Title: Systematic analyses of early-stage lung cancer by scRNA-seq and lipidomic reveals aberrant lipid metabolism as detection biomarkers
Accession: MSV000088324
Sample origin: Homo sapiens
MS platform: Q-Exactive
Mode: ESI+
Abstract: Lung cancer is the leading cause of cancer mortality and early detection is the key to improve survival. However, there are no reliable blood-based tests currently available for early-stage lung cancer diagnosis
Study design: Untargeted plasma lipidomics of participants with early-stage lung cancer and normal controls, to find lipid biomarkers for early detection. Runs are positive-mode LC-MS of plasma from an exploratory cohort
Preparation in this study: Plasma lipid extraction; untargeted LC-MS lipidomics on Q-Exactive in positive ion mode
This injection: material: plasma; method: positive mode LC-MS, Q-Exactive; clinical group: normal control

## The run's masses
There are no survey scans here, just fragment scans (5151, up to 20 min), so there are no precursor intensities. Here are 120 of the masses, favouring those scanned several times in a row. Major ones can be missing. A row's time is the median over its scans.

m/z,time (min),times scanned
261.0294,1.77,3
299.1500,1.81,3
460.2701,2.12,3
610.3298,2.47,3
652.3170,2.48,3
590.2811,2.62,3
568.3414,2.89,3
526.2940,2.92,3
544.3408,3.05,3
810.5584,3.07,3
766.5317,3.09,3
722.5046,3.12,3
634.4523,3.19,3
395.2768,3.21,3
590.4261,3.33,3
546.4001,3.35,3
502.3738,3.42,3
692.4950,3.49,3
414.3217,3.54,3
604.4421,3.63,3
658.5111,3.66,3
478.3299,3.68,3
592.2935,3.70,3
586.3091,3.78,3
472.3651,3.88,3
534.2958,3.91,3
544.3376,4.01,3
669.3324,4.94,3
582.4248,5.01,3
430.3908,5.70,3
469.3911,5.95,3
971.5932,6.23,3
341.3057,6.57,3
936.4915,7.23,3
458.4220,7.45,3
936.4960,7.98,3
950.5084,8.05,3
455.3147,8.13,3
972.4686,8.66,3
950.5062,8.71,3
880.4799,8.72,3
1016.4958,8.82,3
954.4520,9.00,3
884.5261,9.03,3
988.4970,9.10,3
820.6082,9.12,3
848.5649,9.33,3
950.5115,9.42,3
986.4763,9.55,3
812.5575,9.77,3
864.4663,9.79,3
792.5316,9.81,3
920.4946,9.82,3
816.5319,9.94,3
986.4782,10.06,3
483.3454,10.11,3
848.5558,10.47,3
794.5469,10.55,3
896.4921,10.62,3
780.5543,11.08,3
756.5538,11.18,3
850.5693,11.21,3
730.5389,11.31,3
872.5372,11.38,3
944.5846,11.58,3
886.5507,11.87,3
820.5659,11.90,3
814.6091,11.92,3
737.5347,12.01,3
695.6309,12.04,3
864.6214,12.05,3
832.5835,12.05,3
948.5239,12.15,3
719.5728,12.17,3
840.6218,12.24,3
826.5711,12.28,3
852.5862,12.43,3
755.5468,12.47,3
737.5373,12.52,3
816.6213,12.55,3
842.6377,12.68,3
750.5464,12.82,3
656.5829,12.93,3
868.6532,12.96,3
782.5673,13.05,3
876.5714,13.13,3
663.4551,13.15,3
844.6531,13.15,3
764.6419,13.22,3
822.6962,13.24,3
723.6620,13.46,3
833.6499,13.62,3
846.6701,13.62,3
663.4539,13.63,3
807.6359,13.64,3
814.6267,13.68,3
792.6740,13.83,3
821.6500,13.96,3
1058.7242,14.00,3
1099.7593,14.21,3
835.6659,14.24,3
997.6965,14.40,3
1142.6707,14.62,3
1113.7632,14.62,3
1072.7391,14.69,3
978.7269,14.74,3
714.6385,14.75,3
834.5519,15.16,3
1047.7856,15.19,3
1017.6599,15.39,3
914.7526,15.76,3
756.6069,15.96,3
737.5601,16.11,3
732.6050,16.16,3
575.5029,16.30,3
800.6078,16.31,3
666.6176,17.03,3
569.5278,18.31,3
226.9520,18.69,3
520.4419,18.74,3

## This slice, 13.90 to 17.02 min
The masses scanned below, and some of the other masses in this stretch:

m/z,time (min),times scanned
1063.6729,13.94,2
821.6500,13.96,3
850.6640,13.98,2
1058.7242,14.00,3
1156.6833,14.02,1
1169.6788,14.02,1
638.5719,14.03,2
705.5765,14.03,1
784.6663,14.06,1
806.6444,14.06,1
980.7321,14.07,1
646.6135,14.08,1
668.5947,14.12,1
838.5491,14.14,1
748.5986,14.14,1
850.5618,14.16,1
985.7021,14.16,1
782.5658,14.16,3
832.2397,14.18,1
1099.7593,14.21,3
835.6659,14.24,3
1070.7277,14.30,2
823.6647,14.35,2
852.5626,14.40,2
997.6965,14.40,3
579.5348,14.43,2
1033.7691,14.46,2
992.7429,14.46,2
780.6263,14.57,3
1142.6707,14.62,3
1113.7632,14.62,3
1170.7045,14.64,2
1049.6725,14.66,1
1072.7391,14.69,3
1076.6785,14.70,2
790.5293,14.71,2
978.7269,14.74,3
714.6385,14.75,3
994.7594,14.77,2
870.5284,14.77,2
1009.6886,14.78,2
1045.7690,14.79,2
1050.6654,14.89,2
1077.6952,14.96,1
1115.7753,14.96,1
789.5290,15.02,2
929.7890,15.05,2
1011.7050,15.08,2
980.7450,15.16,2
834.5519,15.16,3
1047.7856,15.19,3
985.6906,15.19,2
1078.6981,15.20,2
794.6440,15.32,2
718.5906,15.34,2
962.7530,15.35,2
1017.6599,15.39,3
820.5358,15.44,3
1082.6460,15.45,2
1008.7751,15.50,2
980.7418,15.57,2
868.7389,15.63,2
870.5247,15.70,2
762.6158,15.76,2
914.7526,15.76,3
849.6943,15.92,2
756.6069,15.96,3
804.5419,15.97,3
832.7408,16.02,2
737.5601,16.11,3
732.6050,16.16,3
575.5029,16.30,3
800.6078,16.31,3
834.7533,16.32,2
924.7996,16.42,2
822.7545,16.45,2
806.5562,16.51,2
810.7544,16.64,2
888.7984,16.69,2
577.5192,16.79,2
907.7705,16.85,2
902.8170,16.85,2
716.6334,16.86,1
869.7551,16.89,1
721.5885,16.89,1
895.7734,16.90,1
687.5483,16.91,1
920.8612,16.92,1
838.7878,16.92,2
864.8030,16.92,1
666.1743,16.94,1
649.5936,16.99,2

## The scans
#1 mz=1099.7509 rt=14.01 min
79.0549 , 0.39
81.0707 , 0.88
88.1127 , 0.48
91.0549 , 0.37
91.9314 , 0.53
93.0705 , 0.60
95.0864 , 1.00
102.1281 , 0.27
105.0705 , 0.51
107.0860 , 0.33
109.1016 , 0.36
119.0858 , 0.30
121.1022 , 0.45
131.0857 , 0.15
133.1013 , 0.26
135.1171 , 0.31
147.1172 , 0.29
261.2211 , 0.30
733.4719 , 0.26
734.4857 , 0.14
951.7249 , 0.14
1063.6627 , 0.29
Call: By mass alone: 121.1022 C9H13+, 119.0858 C9H11+, 109.1016 C8H13+, 107.0860 C8H11+, 105.0705 C8H9+, 102.1281 C6H16N+, 95.0864 C7H11+, 93.0705 C7H9+, 91.0549 C7H7+, 88.1127 C5H14N+, 81.0707 C6H9+, 79.0549 C6H7+. Often a marker: 91.0549 (benzyl or tropylium); isomers are possible.

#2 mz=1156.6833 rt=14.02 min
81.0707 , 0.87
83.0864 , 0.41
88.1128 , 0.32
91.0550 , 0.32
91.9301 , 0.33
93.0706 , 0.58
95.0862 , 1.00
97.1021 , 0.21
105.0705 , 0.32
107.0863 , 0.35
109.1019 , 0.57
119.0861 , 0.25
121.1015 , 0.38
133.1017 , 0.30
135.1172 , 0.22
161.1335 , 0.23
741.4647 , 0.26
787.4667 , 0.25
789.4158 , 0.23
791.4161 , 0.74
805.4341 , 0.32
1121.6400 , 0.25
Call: By mass alone: 161.1335 C12H17+, 135.1172 C10H15+, 133.1017 C10H13+, 121.1015 C9H13+, 119.0861 C9H11+, 109.1019 C8H13+, 107.0863 C8H11+, 105.0705 C8H9+, 97.1021 C7H13+, 95.0862 C7H11+, 93.0706 C7H9+, 91.0550 C7H7+, 88.1128 C5H14N+, 83.0864 C6H11+, 81.0707 C6H9+. Often a marker: 91.0550 (benzyl or tropylium); isomers are possible.

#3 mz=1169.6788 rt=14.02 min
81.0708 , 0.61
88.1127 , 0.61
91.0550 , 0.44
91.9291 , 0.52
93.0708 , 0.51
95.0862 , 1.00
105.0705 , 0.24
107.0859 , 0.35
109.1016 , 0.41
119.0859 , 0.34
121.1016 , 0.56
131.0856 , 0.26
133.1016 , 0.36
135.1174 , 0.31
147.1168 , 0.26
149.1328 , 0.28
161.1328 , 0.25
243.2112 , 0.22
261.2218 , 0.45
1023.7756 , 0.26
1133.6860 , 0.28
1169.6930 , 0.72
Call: By mass alone: 135.1174 C10H15+, 133.1016 C10H13+, 121.1016 C9H13+, 119.0859 C9H11+, 109.1016 C8H13+, 107.0859 C8H11+, 105.0705 C8H9+, 95.0862 C7H11+, 93.0708 C7H9+, 91.0550 C7H7+, 88.1127 C5H14N+, 81.0708 C6H9+. Often a marker: 91.0550 (benzyl or tropylium); isomers are possible.

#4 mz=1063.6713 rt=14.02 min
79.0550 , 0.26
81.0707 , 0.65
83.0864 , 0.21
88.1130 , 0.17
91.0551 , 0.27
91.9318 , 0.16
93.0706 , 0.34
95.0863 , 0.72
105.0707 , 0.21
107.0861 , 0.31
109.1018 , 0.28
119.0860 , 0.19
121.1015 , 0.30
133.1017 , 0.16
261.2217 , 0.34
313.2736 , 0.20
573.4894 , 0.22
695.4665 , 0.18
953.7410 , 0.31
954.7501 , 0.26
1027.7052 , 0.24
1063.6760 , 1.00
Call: Precursor loses HCl to 1027.7052. By mass alone: 133.1017 C10H13+, 121.1015 C9H13+, 119.0860 C9H11+, 109.1018 C8H13+, 107.0861 C8H11+, 105.0707 C8H9+, 95.0863 C7H11+, 93.0706 C7H9+, 91.0551 C7H7+, 88.1130 C5H14N+, 83.0864 C6H11+, 81.0707 C6H9+, 79.0550 C6H7+. Often a marker: 91.0551 (benzyl or tropylium); isomers are possible.

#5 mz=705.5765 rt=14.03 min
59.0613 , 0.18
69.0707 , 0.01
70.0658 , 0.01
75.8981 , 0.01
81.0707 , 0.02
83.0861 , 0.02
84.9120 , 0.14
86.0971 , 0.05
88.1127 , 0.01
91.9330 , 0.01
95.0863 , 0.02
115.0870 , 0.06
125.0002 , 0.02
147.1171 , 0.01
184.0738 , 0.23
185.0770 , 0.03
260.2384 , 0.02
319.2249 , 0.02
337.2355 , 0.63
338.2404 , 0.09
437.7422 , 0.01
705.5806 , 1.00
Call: By mass alone: 115.0870 C5H11N2O+, 86.0971 C5H12N+, 59.0613 C2H7N2+.

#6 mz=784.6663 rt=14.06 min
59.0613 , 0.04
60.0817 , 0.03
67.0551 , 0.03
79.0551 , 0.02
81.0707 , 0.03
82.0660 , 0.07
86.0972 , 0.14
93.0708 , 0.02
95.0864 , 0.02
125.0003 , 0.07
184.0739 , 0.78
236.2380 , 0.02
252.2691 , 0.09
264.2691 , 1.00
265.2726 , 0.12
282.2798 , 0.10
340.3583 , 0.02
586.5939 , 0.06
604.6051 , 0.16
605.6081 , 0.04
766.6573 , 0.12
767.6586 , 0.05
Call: The fragments point to hexosylceramide: HexCer 18:1;O2/22:0, C46H89NO8, [M+H]+.
Fragment ions:
  766.6573 C46H88NO7+
  604.6051 C40H78NO2+
  586.5939 C40H76NO+
  282.2798 C18H36NO+
  264.2691 C18H34N+
  252.2691 C17H34N+
  82.0660 C5H8N+

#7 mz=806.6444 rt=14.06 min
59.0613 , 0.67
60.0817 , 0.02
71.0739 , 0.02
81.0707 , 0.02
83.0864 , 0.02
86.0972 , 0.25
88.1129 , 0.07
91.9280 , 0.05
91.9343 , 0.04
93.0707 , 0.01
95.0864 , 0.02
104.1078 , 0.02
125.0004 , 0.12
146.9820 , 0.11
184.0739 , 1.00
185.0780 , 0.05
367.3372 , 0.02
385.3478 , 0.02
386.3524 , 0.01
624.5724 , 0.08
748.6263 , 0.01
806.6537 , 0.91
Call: Elutes with scan 6, and together they fit one molecule, C46H89NO8, as [M+H]+ there and [M+Na]+ here. Going by this scan only: Best ion formula, uncertain: C48H89NO6P+. This ion alone may not settle the call. (p = 0.54).
Fragment ions:
  806.6537 precursor
  184.0739 C5H15NO4P+
  125.0004 C2H6O4P+
  88.1129 C5H14N+
  86.0972 C5H12N+

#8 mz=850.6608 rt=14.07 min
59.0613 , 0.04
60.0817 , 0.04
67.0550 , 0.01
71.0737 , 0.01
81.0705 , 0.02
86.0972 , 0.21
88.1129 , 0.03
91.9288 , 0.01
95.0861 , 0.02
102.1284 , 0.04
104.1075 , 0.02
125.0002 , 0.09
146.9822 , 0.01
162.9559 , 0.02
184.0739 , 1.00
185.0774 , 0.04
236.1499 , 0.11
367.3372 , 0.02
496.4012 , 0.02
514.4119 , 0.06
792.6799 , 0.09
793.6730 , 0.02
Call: Best ion formula, uncertain: C50H93NO7P+. (p = 0.54).
Fragment ions:
  184.0739 C5H15NO4P+
  125.0002 C2H6O4P+
  102.1284 C6H16N+
  86.0972 C5H12N+

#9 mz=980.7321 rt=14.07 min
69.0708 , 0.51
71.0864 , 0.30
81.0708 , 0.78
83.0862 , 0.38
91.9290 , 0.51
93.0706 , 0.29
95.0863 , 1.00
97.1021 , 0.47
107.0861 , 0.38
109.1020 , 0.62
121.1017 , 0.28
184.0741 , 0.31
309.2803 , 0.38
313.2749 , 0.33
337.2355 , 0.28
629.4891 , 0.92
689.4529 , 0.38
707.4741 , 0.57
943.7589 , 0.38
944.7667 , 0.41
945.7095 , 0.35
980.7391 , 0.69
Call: By mass alone: 121.1017 C9H13+, 109.1020 C8H13+, 107.0861 C8H11+, 97.1021 C7H13+, 95.0863 C7H11+, 93.0706 C7H9+, 83.0862 C6H11+, 81.0708 C6H9+, 71.0864 C5H11+, 69.0708 C5H9+.

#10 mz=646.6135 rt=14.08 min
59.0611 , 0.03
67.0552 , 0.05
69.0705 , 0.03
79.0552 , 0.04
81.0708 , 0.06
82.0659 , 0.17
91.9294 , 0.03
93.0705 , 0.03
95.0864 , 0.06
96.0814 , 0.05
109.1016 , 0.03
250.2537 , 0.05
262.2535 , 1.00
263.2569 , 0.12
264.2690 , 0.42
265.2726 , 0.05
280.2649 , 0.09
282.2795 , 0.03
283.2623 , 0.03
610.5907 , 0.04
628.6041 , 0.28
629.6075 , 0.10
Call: Fragments are those of a ceramide. Mass fits Cer 42:3;O2, C42H79NO3, as [M+H]+. Only the total of carbons and double bonds is known.
Fragment ions:
  628.6041 C42H78NO2+
  280.2649 C18H34NO+
  264.2690 C18H34N+
  262.2535 C18H32N+
  250.2537 C17H32N+
  96.0814 C6H10N+
  95.0864 C7H11+
  82.0659 C5H8N+
  81.0708 C6H9+
  67.0552 C5H7+

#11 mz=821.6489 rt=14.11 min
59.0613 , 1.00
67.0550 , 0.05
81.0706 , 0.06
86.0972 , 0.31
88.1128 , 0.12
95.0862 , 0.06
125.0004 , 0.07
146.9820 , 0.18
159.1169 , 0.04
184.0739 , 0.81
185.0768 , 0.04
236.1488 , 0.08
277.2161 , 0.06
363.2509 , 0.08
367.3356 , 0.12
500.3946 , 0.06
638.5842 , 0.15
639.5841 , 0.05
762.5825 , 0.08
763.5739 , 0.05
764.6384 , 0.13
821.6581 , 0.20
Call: Likely formula C46H91N2O6P ([M+Na]+, ion C46H91N2NaO6P+). (p = 0.89).
Fragment ions:
  821.6581 precursor
  763.5739 C42H81N2NaO6P+
  762.5825 C43H82NNaO6P+
  159.1169 C12H15+
  95.0862 C7H11+
  88.1128 C5H14N+
  86.0972 C5H12N+
  81.0706 C6H9+
  67.0550 C5H7+
  59.0613 C2H7N2+

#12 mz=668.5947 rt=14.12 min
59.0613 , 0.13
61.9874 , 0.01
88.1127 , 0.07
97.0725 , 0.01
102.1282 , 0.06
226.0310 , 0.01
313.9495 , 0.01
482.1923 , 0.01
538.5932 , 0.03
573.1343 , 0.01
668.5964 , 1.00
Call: Elutes with scan 10, and the two masses fit one molecule, C42H79NO3, as [M+H]+ there and [M+Na]+ here. The ion is then C42H79NNaO3+.
Fragment ions:
  668.5964 precursor
  538.5932 C36H76NO+
  102.1282 C6H16N+
  88.1127 C5H14N+

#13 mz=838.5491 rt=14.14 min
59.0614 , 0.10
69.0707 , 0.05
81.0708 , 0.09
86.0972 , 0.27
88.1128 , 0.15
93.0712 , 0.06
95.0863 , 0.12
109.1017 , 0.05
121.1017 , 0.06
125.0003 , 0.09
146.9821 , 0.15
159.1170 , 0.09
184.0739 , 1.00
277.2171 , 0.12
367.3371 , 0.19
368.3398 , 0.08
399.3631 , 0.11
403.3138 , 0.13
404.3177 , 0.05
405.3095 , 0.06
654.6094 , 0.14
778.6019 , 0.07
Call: By mass alone: 121.1017 C9H13+, 109.1017 C8H13+, 95.0863 C7H11+, 93.0712 C7H9+, 88.1128 C5H14N+, 86.0972 C5H12N+, 81.0708 C6H9+, 69.0707 C5H9+, 59.0614 C2H7N2+.

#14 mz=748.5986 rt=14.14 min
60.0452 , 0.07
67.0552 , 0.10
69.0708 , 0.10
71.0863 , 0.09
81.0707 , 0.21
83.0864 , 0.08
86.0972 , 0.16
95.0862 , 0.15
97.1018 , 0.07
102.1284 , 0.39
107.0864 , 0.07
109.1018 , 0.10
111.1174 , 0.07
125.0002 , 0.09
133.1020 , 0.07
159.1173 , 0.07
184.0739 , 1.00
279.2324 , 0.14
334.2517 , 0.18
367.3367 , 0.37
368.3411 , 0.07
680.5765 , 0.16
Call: By mass alone: 159.1173 C12H15+, 133.1020 C10H13+, 111.1174 C8H15+, 109.1018 C8H13+, 107.0864 C8H11+, 102.1284 C6H16N+, 97.1018 C7H13+, 95.0862 C7H11+, 86.0972 C5H12N+, 83.0864 C6H11+, 81.0707 C6H9+, 71.0863 C5H11+, 69.0708 C5H9+, 67.0552 C5H7+, 60.0452 C2H6NO+.

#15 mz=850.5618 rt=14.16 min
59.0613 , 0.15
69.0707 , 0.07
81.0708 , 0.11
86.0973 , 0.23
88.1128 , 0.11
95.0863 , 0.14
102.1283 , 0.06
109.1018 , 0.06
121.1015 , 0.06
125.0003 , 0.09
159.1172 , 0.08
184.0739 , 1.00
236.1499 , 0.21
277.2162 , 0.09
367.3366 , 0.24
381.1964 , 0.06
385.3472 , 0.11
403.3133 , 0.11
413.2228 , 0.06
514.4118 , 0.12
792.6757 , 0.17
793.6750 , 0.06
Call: Best ion formula, uncertain: C45H82NNaO10P+. This ion alone may not settle the call. (p = 0.69).
Fragment ions:
  413.2228 C23H35NaO3P+
  236.1499 C10H22NO5+
  159.1172 C12H15+
  121.1015 C9H13+
  109.1018 C8H13+
  102.1283 C6H16N+
  95.0863 C7H11+
  88.1128 C5H14N+
  86.0973 C5H12N+
  81.0708 C6H9+
  69.0707 C5H9+

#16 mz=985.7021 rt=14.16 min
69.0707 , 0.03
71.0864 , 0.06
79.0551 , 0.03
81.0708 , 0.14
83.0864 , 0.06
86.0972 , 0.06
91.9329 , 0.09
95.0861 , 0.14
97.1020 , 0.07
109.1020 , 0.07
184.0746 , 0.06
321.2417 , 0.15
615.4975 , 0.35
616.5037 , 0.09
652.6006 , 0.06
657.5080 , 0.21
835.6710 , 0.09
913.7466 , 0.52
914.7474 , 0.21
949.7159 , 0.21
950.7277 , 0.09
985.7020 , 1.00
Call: By mass alone: 109.1020 C8H13+, 97.1020 C7H13+, 95.0861 C7H11+, 86.0972 C5H12N+, 83.0864 C6H11+, 81.0708 C6H9+, 79.0551 C6H7+, 71.0864 C5H11+, 69.0707 C5H9+.

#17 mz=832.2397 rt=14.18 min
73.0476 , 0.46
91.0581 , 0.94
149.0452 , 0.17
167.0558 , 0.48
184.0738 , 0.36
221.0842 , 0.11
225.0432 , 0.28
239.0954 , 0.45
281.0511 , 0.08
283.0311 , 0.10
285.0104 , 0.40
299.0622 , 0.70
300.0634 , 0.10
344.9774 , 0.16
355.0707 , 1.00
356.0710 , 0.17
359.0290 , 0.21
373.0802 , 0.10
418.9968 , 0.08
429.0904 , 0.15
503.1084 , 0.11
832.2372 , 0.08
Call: Likely siloxane background ion. (p = 0.95)

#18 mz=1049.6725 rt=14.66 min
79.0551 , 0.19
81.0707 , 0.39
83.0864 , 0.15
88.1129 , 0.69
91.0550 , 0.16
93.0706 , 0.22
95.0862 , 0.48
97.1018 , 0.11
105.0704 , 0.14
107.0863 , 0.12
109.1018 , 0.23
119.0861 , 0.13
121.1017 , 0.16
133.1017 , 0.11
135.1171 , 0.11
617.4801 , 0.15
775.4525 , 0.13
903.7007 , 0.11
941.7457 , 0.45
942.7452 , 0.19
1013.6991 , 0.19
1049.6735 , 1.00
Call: Precursor loses HCl to 1013.6991. By mass alone: 133.1017 C10H13+, 121.1017 C9H13+, 119.0861 C9H11+, 109.1018 C8H13+, 107.0863 C8H11+, 105.0704 C8H9+, 97.1018 C7H13+, 95.0862 C7H11+, 93.0706 C7H9+, 91.0550 C7H7+, 88.1129 C5H14N+, 83.0864 C6H11+, 81.0707 C6H9+, 79.0551 C6H7+. Often a marker: 91.0550 (benzyl or tropylium); isomers are possible.

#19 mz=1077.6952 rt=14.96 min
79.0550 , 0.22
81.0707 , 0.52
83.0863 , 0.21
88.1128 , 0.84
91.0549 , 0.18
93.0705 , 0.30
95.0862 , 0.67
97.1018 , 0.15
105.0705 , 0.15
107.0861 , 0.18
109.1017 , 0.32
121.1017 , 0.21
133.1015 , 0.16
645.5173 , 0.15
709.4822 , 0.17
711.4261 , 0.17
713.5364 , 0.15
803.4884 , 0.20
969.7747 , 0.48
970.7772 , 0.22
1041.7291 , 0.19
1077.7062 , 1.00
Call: Precursor loses HCl to 1041.7291. By mass alone: 133.1015 C10H13+, 121.1017 C9H13+, 109.1017 C8H13+, 107.0861 C8H11+, 105.0705 C8H9+, 97.1018 C7H13+, 95.0862 C7H11+, 93.0705 C7H9+, 91.0549 C7H7+, 88.1128 C5H14N+, 83.0863 C6H11+, 81.0707 C6H9+, 79.0550 C6H7+. Often a marker: 91.0549 (benzyl or tropylium); isomers are possible.

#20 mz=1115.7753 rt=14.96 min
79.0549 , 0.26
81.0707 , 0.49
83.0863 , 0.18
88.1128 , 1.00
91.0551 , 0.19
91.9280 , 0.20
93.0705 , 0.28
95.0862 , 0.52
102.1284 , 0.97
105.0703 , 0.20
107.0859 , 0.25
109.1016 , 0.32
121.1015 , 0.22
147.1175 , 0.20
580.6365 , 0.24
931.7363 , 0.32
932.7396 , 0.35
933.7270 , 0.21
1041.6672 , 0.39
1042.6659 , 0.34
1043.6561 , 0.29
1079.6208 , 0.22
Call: By mass alone: 147.1175 C11H15+, 121.1015 C9H13+, 109.1016 C8H13+, 107.0859 C8H11+, 105.0703 C8H9+, 102.1284 C6H16N+, 95.0862 C7H11+, 93.0705 C7H9+, 91.0551 C7H7+, 88.1128 C5H14N+, 83.0863 C6H11+, 81.0707 C6H9+, 79.0549 C6H7+. Often a marker: 91.0551 (benzyl or tropylium); isomers are possible.

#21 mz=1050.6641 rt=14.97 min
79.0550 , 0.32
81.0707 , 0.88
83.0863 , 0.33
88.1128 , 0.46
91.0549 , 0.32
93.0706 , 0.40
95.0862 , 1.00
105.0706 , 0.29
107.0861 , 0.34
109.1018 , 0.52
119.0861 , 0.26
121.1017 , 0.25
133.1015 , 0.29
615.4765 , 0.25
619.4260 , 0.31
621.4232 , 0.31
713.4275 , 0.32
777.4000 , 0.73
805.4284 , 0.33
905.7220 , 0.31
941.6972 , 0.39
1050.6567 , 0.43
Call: By mass alone: 133.1015 C10H13+, 121.1017 C9H13+, 119.0861 C9H11+, 109.1018 C8H13+, 107.0861 C8H11+, 105.0706 C8H9+, 95.0862 C7H11+, 93.0706 C7H9+, 91.0549 C7H7+, 88.1128 C5H14N+, 83.0863 C6H11+, 81.0707 C6H9+, 79.0550 C6H7+. Often a marker: 91.0549 (benzyl or tropylium); isomers are possible.

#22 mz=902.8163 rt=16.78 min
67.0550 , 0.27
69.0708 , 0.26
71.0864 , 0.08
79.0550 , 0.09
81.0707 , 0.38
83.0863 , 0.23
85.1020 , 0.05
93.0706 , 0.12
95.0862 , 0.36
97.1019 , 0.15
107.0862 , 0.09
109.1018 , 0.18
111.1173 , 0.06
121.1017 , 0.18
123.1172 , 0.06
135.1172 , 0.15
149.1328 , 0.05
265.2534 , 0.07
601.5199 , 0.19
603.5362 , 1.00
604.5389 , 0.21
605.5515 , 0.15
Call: Lipid: TG 54:3 (C57H104O6, [M+NH4]+). Sum composition; the individual chains are not resolved.
Fragment ions:
  605.5515 C39H73O4+
  603.5362 C39H71O4+
  601.5199 C39H69O4+
  265.2534 C18H33O+
  149.1328 C11H17+
  135.1172 C10H15+
  123.1172 C9H15+
  121.1017 C9H13+
  111.1173 C8H15+
  109.1018 C8H13+
  107.0862 C8H11+
  97.1019 C7H13+
  95.0862 C7H11+
  93.0706 C7H9+
  85.1020 C6H13+
  83.0863 C6H11+
  81.0707 C6H9+
  79.0550 C6H7+
  71.0864 C5H11+
  69.0708 C5H9+
  67.0550 C5H7+

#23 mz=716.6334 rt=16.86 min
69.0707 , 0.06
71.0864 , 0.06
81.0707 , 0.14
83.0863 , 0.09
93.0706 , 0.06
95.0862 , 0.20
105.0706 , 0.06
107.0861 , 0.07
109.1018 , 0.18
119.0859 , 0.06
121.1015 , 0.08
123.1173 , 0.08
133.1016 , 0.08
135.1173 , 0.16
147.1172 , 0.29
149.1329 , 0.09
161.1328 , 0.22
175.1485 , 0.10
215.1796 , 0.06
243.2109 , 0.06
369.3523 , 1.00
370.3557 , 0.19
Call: [M+NH4]+ of CE 22:5, C49H78O2 (rule-based lipid annotation). The chain is known only by its carbons and double bonds.
Fragment ions:
  369.3523 C27H45+
  243.2109 C18H27+
  215.1796 C16H23+
  175.1485 C13H19+
  161.1328 C12H17+
  149.1329 C11H17+
  147.1172 C11H15+
  135.1173 C10H15+
  133.1016 C10H13+
  123.1173 C9H15+
  121.1015 C9H13+
  119.0859 C9H11+
  109.1018 C8H13+
  107.0861 C8H11+
  105.0706 C8H9+
  95.0862 C7H11+
  93.0706 C7H9+
  83.0863 C6H11+
  81.0707 C6H9+
  71.0864 C5H11+
  69.0707 C5H9+

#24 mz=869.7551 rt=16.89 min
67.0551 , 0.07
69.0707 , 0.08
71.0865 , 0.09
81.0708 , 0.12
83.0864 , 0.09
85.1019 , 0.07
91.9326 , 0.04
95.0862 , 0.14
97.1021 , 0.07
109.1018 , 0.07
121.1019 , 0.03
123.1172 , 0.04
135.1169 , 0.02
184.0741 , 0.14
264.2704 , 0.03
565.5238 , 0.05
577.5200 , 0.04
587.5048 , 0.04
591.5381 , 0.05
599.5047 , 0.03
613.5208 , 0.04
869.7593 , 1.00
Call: By mass alone: 123.1172 C9H15+, 121.1019 C9H13+, 109.1018 C8H13+, 97.1021 C7H13+, 95.0862 C7H11+, 85.1019 C6H13+, 83.0864 C6H11+, 81.0708 C6H9+, 71.0865 C5H11+, 69.0707 C5H9+, 67.0551 C5H7+.

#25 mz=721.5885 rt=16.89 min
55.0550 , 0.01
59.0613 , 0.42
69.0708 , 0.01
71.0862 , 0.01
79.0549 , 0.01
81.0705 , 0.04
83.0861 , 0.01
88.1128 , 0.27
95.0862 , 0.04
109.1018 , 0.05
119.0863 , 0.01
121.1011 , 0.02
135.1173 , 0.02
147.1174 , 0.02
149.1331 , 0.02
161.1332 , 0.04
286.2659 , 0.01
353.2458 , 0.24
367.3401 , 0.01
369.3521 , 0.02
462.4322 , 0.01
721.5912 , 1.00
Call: Elutes with scan 23, and together they fit one molecule, C49H78O2, as [M+NH4]+ there and [M+Na]+ here. The ion is then C49H78NaO2+.

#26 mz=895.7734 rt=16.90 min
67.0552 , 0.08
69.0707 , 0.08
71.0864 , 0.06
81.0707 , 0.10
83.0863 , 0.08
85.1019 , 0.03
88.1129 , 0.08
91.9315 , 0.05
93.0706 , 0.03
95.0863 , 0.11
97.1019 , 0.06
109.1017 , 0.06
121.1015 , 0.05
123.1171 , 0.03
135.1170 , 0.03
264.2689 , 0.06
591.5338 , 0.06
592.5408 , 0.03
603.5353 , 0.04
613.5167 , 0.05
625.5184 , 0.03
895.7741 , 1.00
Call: Best ion formula, uncertain: C56H104NaO6+.
Fragment ions:
  895.7741 precursor
  625.5184 C39H70NaO4+
  613.5167 C38H70NaO4+
  135.1170 C10H15+
  123.1171 C9H15+
  121.1015 C9H13+
  109.1017 C8H13+
  97.1019 C7H13+
  95.0863 C7H11+
  93.0706 C7H9+
  85.1019 C6H13+
  83.0863 C6H11+
  81.0707 C6H9+
  71.0864 C5H11+
  69.0707 C5H9+
  67.0552 C5H7+

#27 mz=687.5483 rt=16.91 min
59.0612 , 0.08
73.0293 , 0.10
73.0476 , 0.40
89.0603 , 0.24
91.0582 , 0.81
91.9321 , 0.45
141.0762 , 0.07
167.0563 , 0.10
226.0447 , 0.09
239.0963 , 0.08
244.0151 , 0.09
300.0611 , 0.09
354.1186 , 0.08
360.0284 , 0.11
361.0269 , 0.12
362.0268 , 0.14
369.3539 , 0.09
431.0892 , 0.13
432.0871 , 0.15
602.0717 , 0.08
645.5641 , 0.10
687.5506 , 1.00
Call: Best ion formula, uncertain: C45H76KO2+. This ion alone may not settle the call. Much of the strong signal is not assigned to this ion.

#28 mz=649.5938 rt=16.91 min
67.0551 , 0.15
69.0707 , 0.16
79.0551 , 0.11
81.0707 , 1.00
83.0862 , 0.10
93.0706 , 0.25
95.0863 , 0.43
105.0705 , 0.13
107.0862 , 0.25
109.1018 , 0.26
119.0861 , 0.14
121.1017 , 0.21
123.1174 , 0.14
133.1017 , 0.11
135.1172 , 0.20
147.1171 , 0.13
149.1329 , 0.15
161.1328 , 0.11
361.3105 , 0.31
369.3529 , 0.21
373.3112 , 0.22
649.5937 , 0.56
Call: A weak lead: CE 18:2, C45H76O2, [M+H]+. (p = 0.54).
Fragment ions:
  649.5937 precursor
  373.3112 C25H41O2+
  369.3529 C27H45+
  361.3105 C24H41O2+
  161.1328 C12H17+
  149.1329 C11H17+
  147.1171 C11H15+
  135.1172 C10H15+
  133.1017 C10H13+
  123.1174 C9H15+
  121.1017 C9H13+
  119.0861 C9H11+
  109.1018 C8H13+
  107.0862 C8H11+
  105.0705 C8H9+
  95.0863 C7H11+
  93.0706 C7H9+
  83.0862 C6H11+
  81.0707 C6H9+
  79.0551 C6H7+
  69.0707 C5H9+
  67.0551 C5H7+

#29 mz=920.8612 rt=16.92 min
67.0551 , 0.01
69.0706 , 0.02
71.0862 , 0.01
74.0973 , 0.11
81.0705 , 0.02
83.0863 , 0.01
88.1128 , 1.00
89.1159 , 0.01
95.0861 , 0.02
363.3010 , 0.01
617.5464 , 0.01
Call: Best ion formula, uncertain: C58H114NO6+. (p = 0.84)

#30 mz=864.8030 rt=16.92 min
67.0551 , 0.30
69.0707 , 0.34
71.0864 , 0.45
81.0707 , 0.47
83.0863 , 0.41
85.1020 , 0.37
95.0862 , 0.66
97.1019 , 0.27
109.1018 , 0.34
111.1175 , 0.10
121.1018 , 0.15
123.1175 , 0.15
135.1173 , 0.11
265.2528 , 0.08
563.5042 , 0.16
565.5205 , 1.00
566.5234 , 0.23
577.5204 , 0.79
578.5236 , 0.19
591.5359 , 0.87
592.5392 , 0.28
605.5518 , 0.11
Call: Lipid: TG 51:1 (C54H102O6, [M+NH4]+).
Fragment ions:
  605.5518 C39H73O4+
  591.5359 C38H71O4+
  577.5204 C37H69O4+
  565.5205 C36H69O4+
  563.5042 C36H67O4+
  265.2528 C18H33O+
  135.1173 C10H15+
  123.1175 C9H15+
  121.1018 C9H13+
  111.1175 C8H15+
  109.1018 C8H13+
  97.1019 C7H13+
  95.0862 C7H11+
  85.1020 C6H13+
  83.0863 C6H11+
  81.0707 C6H9+
  71.0864 C5H11+
  69.0707 C5H9+
  67.0551 C5H7+

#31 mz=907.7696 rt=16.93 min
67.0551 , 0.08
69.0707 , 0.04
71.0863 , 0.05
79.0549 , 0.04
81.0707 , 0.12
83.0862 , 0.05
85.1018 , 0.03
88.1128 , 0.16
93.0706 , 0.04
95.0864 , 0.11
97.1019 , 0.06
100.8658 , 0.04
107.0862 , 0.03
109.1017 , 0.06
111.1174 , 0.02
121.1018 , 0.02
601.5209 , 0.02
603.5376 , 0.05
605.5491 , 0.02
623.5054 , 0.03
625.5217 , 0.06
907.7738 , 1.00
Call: Comes out with scan 22, and together they fit one molecule, C57H104O6, as [M+NH4]+ there and [M+Na]+ here. That would make the ion C57H104NaO6+.
Fragment ions:
  907.7738 precursor
  623.5054 C39H68NaO4+
  605.5491 C37H74NaO4+
  121.1018 C9H13+
  111.1174 C8H15+
  109.1017 C8H13+
  107.0862 C8H11+
  97.1019 C7H13+
  95.0864 C7H11+
  93.0706 C7H9+
  85.1018 C6H13+
  83.0862 C6H11+
  81.0707 C6H9+
  79.0549 C6H7+
  71.0863 C5H11+
  69.0707 C5H9+
  67.0551 C5H7+

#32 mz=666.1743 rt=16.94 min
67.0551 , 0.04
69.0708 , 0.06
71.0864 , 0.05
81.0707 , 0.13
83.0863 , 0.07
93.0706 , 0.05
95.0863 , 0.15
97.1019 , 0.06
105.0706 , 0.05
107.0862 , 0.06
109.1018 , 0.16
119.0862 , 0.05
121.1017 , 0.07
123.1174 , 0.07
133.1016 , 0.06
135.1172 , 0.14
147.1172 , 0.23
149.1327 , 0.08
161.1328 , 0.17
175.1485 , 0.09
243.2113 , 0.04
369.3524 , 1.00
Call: By mass alone: 135.1172 C10H15+, 133.1016 C10H13+, 123.1174 C9H15+, 121.1017 C9H13+, 109.1018 C8H13+, 107.0862 C8H11+, 105.0706 C8H9+, 97.1019 C7H13+, 95.0863 C7H11+, 83.0863 C6H11+, 81.0707 C6H9+, 71.0864 C5H11+, 69.0708 C5H9+.

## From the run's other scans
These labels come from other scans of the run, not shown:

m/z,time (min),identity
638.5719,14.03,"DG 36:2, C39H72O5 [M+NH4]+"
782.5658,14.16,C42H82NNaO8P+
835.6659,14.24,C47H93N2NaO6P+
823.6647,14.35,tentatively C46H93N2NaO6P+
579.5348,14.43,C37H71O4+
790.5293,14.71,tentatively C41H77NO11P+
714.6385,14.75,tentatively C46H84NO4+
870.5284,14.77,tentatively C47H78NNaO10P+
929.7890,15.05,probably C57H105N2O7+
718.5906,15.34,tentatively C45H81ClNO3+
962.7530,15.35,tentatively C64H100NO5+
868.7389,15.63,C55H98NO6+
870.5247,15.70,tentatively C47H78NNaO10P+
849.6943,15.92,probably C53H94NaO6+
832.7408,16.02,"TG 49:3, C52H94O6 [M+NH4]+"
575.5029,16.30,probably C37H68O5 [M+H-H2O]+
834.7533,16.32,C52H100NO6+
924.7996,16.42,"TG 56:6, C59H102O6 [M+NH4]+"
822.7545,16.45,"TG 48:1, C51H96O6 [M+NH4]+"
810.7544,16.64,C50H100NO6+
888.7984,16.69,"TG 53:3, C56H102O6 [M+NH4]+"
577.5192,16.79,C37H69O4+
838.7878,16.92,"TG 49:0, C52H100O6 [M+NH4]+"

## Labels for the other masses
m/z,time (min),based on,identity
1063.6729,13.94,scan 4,unknown
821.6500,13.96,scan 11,probably C46H91N2O6P [M+Na]+
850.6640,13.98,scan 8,tentatively C50H93NO7P+
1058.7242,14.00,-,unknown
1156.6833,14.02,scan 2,unknown
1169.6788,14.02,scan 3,unknown
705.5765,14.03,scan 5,unknown
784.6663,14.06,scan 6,"HexCer 18:1;O2/22:0, C46H89NO8 [M+H]+"
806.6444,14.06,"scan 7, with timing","tentatively C48H89NO6P+, though it may just be [M+Na]+ of the molecule that gives 784.6663 (HexCer 18:1;O2/22:0)"
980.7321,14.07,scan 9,unknown
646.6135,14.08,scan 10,"Cer 42:3;O2, C42H79NO3 [M+H]+"
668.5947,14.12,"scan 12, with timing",probably [M+Na]+ of the molecule that gives 646.6135 (Cer 42:3;O2)
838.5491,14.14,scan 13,unknown
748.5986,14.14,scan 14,unknown
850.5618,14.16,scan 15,tentatively C45H82NNaO10P+
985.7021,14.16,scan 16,unknown
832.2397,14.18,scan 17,probably a siloxane background ion
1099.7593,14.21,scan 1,unknown
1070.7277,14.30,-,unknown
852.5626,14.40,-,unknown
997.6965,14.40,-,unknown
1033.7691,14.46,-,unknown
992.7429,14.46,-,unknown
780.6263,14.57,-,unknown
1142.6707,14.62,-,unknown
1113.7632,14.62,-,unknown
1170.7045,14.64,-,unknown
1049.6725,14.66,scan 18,unknown
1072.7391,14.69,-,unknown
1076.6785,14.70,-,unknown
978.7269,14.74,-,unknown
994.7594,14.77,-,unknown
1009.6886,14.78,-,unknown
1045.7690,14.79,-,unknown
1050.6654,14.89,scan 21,unknown
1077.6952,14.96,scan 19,unknown
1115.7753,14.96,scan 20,unknown
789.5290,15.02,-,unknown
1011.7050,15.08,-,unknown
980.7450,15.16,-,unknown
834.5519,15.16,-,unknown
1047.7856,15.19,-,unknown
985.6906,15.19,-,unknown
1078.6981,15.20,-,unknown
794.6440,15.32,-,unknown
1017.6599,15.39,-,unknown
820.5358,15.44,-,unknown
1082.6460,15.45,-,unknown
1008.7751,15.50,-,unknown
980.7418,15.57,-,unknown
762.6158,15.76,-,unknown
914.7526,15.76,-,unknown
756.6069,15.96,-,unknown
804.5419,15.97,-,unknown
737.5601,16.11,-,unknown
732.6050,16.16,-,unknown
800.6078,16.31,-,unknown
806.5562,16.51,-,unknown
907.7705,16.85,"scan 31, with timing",probably [M+Na]+ of the molecule that gives 902.8170 (TG 54:3)
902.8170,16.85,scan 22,"TG 54:3, C57H104O6 [M+NH4]+"
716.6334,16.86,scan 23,"CE 22:5, C49H78O2 [M+NH4]+"
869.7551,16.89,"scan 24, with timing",probably [M+Na]+ of the molecule that gives 864.8030 (TG 51:1)
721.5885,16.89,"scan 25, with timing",probably [M+Na]+ of the molecule that gives 716.6334 (CE 22:5)
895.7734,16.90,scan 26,tentatively C56H104NaO6+
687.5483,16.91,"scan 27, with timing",probably [M+K]+ of the molecule that gives 649.5936 (tentatively CE 18:2)
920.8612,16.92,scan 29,tentatively C58H114NO6+
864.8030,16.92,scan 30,"TG 51:1, C54H102O6 [M+NH4]+"
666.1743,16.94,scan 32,unknown
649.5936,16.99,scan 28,"tentatively CE 18:2, C45H76O2 [M+H]+"

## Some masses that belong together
- At 14.08 min, 2 masses probably come from one molecule, Cer 42:3;O2 (C42H79NO3): 646.6135 [M+H]+ and 668.5947 [M+Na]+.
- At 16.85 min, 2 masses probably come from one molecule, TG 54:3 (C57H104O6): 902.8170 [M+NH4]+ and 907.7705 [M+Na]+.
- At 16.86 min, 2 masses probably come from one molecule, CE 22:5 (C49H78O2): 716.6334 [M+NH4]+ and 721.5885 [M+Na]+.
- At 16.92 min, 2 masses probably come from one molecule, TG 51:1 (C54H102O6): 864.8030 [M+NH4]+ and 869.7551 [M+Na]+.
- At 16.99 min, 2 masses probably come from one molecule, tentatively CE 18:2 (C45H76O2): 649.5936 [M+H]+ and 687.5483 [M+K]+.